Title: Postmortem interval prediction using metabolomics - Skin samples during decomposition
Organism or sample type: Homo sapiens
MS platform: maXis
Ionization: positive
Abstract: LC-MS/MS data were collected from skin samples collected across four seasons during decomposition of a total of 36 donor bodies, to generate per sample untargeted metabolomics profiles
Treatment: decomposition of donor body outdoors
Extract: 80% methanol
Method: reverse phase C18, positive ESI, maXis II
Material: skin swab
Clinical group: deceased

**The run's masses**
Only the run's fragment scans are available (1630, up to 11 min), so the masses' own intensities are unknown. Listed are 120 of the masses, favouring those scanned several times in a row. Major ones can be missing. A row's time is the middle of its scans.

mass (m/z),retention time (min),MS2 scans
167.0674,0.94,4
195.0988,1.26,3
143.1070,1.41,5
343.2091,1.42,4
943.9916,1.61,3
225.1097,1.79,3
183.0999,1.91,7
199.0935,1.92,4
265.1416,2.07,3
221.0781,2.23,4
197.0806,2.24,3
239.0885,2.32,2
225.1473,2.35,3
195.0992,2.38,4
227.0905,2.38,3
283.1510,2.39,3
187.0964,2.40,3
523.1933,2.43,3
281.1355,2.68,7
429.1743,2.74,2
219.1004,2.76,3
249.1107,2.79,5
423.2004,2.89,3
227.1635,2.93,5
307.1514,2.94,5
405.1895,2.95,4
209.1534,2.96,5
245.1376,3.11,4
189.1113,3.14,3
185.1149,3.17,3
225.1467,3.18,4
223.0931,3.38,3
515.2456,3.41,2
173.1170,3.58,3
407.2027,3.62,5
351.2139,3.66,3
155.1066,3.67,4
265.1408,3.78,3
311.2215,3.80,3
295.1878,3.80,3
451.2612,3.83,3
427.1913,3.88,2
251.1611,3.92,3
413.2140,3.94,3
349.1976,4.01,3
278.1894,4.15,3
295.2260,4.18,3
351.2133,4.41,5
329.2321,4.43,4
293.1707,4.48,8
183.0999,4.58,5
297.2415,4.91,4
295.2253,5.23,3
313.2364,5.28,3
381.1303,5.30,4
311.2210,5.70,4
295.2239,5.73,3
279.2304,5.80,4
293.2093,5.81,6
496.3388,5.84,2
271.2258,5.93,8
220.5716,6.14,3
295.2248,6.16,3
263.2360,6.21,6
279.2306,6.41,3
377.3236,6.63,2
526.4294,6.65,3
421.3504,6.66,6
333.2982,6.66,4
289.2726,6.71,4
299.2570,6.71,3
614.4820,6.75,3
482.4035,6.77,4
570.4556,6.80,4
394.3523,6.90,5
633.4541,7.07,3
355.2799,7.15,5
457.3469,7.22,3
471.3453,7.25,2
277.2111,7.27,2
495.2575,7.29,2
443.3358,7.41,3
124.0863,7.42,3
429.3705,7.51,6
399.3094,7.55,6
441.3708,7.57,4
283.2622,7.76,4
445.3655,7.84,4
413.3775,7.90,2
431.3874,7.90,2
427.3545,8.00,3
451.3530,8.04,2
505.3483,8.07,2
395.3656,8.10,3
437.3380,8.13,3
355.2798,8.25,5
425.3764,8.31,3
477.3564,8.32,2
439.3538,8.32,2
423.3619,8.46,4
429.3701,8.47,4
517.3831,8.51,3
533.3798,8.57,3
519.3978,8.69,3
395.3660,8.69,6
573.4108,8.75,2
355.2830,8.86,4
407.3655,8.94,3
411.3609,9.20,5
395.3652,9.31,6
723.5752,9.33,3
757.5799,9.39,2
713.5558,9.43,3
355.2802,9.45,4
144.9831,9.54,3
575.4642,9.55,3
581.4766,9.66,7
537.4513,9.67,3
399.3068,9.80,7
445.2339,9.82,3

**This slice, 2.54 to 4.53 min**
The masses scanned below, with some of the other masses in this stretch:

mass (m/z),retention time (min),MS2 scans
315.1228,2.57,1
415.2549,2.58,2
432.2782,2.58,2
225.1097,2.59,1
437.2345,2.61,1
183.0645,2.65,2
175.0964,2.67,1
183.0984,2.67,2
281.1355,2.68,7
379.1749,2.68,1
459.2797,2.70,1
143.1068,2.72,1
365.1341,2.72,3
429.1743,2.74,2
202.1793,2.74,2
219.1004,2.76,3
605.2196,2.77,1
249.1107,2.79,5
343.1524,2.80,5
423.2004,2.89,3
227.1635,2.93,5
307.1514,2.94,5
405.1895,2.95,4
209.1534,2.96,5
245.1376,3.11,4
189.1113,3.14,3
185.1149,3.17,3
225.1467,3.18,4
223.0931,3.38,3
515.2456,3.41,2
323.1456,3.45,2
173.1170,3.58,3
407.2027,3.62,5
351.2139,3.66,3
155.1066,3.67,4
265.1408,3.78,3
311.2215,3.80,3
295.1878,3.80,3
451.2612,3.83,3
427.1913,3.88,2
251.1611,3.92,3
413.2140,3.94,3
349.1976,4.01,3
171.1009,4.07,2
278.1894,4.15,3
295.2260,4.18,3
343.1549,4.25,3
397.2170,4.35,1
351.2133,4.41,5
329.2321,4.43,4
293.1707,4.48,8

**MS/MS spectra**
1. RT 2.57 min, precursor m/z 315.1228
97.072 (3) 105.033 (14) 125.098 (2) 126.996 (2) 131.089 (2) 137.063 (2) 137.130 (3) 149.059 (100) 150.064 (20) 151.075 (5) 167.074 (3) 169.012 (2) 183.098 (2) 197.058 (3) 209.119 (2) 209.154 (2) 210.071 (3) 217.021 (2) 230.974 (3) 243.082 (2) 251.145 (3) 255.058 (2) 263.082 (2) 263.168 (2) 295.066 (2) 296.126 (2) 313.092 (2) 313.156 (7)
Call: Tentatively Diethylene glycol dibenzoate, O=C(OCCOCCOC(=O)c1ccccc1)c1ccccc1 (C18H18O5, [M+H]+). A better scan would help confirm this. (p = 0.62).
Assigned peaks: m/z 105.033 C7H5O+ | m/z 149.059 C9H9O2+ (loss of C9H10O3) | m/z 151.075 C9H11O2+ (loss of C9H8O3)
Structure candidates for C18H18O5 [M+H]+, most likely first: Diethylene glycol dibenzoate, O=C(OCCOCCOC(=O)c1ccccc1)c1ccccc1, p=0.62 | none of these, p=0.38

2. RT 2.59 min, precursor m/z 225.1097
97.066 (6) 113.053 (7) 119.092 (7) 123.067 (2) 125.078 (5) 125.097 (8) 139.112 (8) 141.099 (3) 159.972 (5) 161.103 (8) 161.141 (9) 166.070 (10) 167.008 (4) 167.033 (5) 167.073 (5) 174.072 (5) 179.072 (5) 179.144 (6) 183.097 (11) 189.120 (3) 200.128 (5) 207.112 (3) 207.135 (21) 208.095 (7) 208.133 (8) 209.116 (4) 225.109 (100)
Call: Mass differences fit C3H2O3 to 139.112. No formula scored well. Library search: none.

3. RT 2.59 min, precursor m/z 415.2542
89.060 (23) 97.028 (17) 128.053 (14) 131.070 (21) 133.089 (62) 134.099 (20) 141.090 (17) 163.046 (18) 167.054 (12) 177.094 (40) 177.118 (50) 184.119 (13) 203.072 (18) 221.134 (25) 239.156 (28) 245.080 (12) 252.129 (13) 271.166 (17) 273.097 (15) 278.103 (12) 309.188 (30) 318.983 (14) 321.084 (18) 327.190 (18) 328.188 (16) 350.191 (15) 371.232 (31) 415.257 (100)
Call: Best ion formula, uncertain: C18H39O10+.

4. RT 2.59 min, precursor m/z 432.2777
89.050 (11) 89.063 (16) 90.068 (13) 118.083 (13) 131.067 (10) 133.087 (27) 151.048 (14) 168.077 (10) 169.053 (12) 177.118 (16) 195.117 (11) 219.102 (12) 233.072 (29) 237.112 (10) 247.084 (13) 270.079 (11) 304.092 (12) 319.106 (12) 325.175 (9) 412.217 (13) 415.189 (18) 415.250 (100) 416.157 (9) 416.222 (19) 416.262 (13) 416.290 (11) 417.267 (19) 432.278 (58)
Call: Composition C18H42NO10+; not identified further. A better scan would help confirm this.

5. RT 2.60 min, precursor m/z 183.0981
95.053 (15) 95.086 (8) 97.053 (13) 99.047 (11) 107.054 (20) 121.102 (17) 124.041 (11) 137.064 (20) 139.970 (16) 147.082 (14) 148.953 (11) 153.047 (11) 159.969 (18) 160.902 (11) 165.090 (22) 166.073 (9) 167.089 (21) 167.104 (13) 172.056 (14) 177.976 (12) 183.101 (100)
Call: Composition C8H16NaO3+; not identified further. Another ion of the same compound would help confirm this. Much of the strong signal is not assigned to this ion.

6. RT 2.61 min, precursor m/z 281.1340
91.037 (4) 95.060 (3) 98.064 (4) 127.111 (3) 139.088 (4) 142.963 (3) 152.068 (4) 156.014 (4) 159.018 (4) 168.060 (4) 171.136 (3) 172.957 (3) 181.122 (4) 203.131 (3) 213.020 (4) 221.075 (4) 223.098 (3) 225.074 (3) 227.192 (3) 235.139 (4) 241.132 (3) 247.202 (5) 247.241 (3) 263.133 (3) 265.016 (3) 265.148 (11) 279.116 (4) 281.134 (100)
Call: Mass differences fit C4H8 to 225.074. Small ions: 91.037 C3H7O3+. No formula scored well. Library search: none.

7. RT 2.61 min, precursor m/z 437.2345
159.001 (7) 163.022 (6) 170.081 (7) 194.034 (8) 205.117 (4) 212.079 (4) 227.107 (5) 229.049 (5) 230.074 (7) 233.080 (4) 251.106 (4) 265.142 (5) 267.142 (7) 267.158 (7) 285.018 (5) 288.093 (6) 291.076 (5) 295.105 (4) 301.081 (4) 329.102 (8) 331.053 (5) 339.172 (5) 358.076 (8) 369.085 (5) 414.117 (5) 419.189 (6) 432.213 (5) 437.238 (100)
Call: Best ion formula, uncertain: C18H38NaO10+. Another ion of the same compound would help confirm this.

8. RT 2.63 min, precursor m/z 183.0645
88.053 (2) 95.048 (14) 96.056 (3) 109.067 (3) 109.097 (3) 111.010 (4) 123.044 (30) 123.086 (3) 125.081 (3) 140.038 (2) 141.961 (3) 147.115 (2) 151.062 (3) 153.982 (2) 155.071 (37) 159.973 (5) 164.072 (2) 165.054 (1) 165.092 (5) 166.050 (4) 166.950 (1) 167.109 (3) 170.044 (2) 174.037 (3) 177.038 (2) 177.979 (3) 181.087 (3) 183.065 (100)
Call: Ion C9H11O4+, likely [M+H]+ of C9H10O4; structure open. (p = 0.93).
Assigned peaks: m/z 95.048 C6H7O+ (loss of C3H4O3) | m/z 123.044 C7H7O2+ (loss of C2H4O2) | m/z 155.071 C8H11O3+ (loss of CO) | m/z 183.065 C9H11O4+ precursor
Structure candidates for C9H10O4 [M+H]+, most likely first: Syringaldehyde, COc1cc(C=O)cc(OC)c1O, p=0.24 | 2-hydroxy-4,6-dimethoxybenzaldehyde, COc1cc(O)c(C=O)c(OC)c1, p=0.12 | methyl 5-formyl-4,5-dihydrooxepine-2-carboxylate, COC(=O)C1=CCC(C=O)C=CO1, p=0.08 | none of these, p=0.56

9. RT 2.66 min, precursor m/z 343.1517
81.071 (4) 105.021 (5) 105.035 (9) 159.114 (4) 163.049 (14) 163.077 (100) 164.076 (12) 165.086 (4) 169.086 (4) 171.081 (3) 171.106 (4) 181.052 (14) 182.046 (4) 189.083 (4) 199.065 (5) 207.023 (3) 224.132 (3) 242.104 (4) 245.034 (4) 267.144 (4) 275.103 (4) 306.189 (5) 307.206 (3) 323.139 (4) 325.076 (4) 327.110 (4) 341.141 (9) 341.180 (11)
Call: Tentatively Di(propylene glycol) dibenzoate, CC(COCC(C)OC(=O)c1ccccc1)OC(=O)c1ccccc1 (C20H22O5, [M+H]+). (p = 0.63).
Assigned peaks: m/z 105.035 C7H5O+ | m/z 163.077 C10H11O2+ (loss of C10H12O3) | m/z 181.052 C9H9O4+ (loss of C11H14O)
Structure candidates for C20H22O5 [M+H]+, most likely first: Di(propylene glycol) dibenzoate, CC(COCC(C)OC(=O)c1ccccc1)OC(=O)c1ccccc1, p=0.63 | 2-(2-benzoyloxypropoxy)propyl benzoate, CC(COC(=O)c1ccccc1)OCC(C)OC(=O)c1ccccc1, p=0.03 | none of these, p=0.34

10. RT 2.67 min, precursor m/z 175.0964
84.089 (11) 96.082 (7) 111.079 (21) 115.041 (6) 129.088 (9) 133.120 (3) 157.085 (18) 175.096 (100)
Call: Composition C8H15O4+; not identified further. A better scan would help confirm this.

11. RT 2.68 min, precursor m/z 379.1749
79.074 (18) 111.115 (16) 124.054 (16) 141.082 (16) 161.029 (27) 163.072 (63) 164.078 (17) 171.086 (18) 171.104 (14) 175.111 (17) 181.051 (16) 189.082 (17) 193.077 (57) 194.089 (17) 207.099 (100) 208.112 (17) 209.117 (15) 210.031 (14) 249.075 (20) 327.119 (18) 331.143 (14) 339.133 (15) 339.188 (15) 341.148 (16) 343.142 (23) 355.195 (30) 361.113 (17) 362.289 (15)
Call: Best ion formula, uncertain: C20H27O7+. Another ion of the same compound would help confirm this. Much of the strong signal is not assigned to this ion.

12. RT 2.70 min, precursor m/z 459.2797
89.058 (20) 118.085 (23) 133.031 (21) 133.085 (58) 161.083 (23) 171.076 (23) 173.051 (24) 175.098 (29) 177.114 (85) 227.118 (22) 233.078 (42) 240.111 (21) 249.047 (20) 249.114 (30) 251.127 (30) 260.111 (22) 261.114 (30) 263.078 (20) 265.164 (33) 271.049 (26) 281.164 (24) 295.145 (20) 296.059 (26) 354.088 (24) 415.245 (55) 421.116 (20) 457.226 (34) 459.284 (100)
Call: Composition C20H43O11+; not identified further. A better scan would help confirm this.

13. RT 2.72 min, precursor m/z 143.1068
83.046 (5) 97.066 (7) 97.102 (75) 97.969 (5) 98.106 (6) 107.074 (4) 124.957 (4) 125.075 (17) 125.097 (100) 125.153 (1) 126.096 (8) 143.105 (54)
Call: Mass differences fit H2O to 125.097, CH2O2 to 97.102. Formula candidates: C8H15O2+ 0.90. The first would be C8H14O2 as [M+H]+. If C8H15O2+: assigned product ions: 125.097 C8H13O+, 97.102 C7H13+, 97.066 C6H9O+. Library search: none.

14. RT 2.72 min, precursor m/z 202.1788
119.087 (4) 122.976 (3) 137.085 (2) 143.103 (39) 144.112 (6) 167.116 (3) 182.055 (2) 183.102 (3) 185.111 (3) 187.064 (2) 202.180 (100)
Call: Composition C11H24NO2+; not identified further. A better scan would help confirm this.

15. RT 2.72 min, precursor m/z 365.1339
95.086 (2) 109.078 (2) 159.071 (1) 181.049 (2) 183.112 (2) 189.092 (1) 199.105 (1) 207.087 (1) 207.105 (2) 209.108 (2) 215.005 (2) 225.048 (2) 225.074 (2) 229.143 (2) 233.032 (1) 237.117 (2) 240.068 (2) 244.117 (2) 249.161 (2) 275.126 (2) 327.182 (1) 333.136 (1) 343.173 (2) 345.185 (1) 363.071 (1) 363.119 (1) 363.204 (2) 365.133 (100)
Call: Best ion formula, uncertain: C20H22NaO5+. Another ion of the same compound would help confirm this.

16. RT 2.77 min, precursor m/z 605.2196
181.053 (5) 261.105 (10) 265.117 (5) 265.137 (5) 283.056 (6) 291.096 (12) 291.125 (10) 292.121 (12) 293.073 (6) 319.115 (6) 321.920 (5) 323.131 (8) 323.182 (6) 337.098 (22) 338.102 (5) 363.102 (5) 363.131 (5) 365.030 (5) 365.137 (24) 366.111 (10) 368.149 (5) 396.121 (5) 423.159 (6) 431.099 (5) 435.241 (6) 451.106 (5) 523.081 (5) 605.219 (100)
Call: Best ion formula, uncertain: C28H38NaO13+. A better scan would help confirm this. (p = 0.71).
Assigned peaks: m/z 265.117 C16H18NaO2+ | m/z 291.096 C8H19O11+ | m/z 291.125 C16H19O5+ | m/z 293.073 C7H17O12+ | m/z 337.098 C9H21O13+ | m/z 363.102 C16H20NaO8+ | m/z 363.131 C15H23O10+ | m/z 365.030 C10H14NaO13+ | m/z 365.137 C20H22NaO5+ | m/z 431.099 C19H20NaO10+ (loss of C9H18O3) | m/z 435.241 C24H35O7+ (loss of C4H3NaO6) | m/z 605.219 C28H38NaO13+ precursor

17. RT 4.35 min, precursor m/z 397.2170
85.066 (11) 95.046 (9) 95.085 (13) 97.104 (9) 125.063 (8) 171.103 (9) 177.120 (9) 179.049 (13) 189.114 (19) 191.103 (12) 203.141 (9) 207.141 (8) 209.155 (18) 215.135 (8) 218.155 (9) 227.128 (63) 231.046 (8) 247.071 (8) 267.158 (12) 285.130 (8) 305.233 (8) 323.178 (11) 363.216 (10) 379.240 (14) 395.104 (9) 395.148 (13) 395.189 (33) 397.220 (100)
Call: Best ion formula, uncertain: C21H33O7+. May be an in-source fragment.

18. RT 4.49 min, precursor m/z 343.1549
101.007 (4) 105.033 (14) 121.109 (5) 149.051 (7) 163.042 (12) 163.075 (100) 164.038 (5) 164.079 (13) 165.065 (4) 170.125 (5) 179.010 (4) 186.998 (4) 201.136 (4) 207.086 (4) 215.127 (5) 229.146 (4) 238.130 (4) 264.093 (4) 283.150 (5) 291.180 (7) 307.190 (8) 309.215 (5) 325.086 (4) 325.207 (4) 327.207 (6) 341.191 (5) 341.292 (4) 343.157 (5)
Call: [M+H]+ of C20H22O5; probably Di(propylene glycol) dibenzoate, CC(COCC(C)OC(=O)c1ccccc1)OC(=O)c1ccccc1 or a near isomer. (p = 0.74).
Assigned peaks: m/z 105.033 C7H5O+ | m/z 163.075 C10H11O2+ (loss of C10H12O3) | m/z 343.157 C20H23O5+ precursor
Structure candidates for C20H22O5 [M+H]+, most likely first: Di(propylene glycol) dibenzoate, CC(COCC(C)OC(=O)c1ccccc1)OC(=O)c1ccccc1, p=0.43 | none of these, p=0.57

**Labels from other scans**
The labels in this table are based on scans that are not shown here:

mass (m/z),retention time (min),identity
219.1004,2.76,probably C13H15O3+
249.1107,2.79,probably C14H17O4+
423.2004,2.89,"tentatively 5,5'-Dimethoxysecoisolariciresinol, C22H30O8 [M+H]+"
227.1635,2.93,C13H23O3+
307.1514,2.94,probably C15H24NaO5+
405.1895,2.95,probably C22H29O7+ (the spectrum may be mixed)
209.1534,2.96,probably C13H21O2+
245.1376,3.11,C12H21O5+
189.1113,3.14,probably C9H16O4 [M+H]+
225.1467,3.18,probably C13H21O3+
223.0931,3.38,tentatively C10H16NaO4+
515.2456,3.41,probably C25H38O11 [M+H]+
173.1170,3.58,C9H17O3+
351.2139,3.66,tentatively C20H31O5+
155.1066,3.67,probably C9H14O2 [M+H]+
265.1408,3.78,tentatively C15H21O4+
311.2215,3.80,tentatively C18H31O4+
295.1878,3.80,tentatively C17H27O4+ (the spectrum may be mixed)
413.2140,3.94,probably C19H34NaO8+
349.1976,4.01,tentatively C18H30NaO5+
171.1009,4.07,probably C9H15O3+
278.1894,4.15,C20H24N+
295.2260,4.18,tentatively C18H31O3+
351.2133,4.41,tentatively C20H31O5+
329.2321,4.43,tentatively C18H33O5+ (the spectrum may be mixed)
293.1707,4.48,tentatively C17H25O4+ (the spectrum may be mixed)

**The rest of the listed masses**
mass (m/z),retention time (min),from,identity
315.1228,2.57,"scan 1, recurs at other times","tentatively Diethylene glycol dibenzoate, C18H18O5 [M+H]+, usually a lab contaminant (perhaps background, or a peak's tail)"
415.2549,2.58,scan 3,"tentatively C18H39O10+, in a PEG-type series, so probably a contaminant"
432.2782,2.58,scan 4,probably C18H42NO10+
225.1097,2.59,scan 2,unlabelled
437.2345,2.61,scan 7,tentatively C18H38NaO10+
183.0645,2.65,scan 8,probably C9H10O4 [M+H]+
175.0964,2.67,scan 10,probably C8H15O4+
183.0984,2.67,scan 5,probably C8H16NaO3+ (the spectrum may be mixed)
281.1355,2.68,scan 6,unlabelled
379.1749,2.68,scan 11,tentatively C20H27O7+ (the spectrum may be mixed)
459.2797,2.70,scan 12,"probably C20H43O11+, in a PEG-type series, so probably a contaminant"
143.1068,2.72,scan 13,unlabelled
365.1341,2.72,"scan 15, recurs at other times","tentatively C20H22NaO5+ (perhaps background, or a peak's tail)"
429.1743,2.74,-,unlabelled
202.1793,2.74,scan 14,probably C11H24NO2+
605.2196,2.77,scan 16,tentatively C28H38NaO13+
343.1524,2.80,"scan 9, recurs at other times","tentatively Di(propylene glycol) dibenzoate, C20H22O5 [M+H]+, usually a lab contaminant (perhaps background, or a peak's tail)"
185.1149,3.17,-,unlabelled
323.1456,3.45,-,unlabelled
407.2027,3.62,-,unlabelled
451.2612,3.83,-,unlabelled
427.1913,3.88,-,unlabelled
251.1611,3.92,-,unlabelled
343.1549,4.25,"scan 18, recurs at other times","likely Di(propylene glycol) dibenzoate or an isomer, C20H22O5 [M+H]+, usually a lab contaminant (perhaps background, or a peak's tail)"
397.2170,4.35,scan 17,tentatively C21H33O7+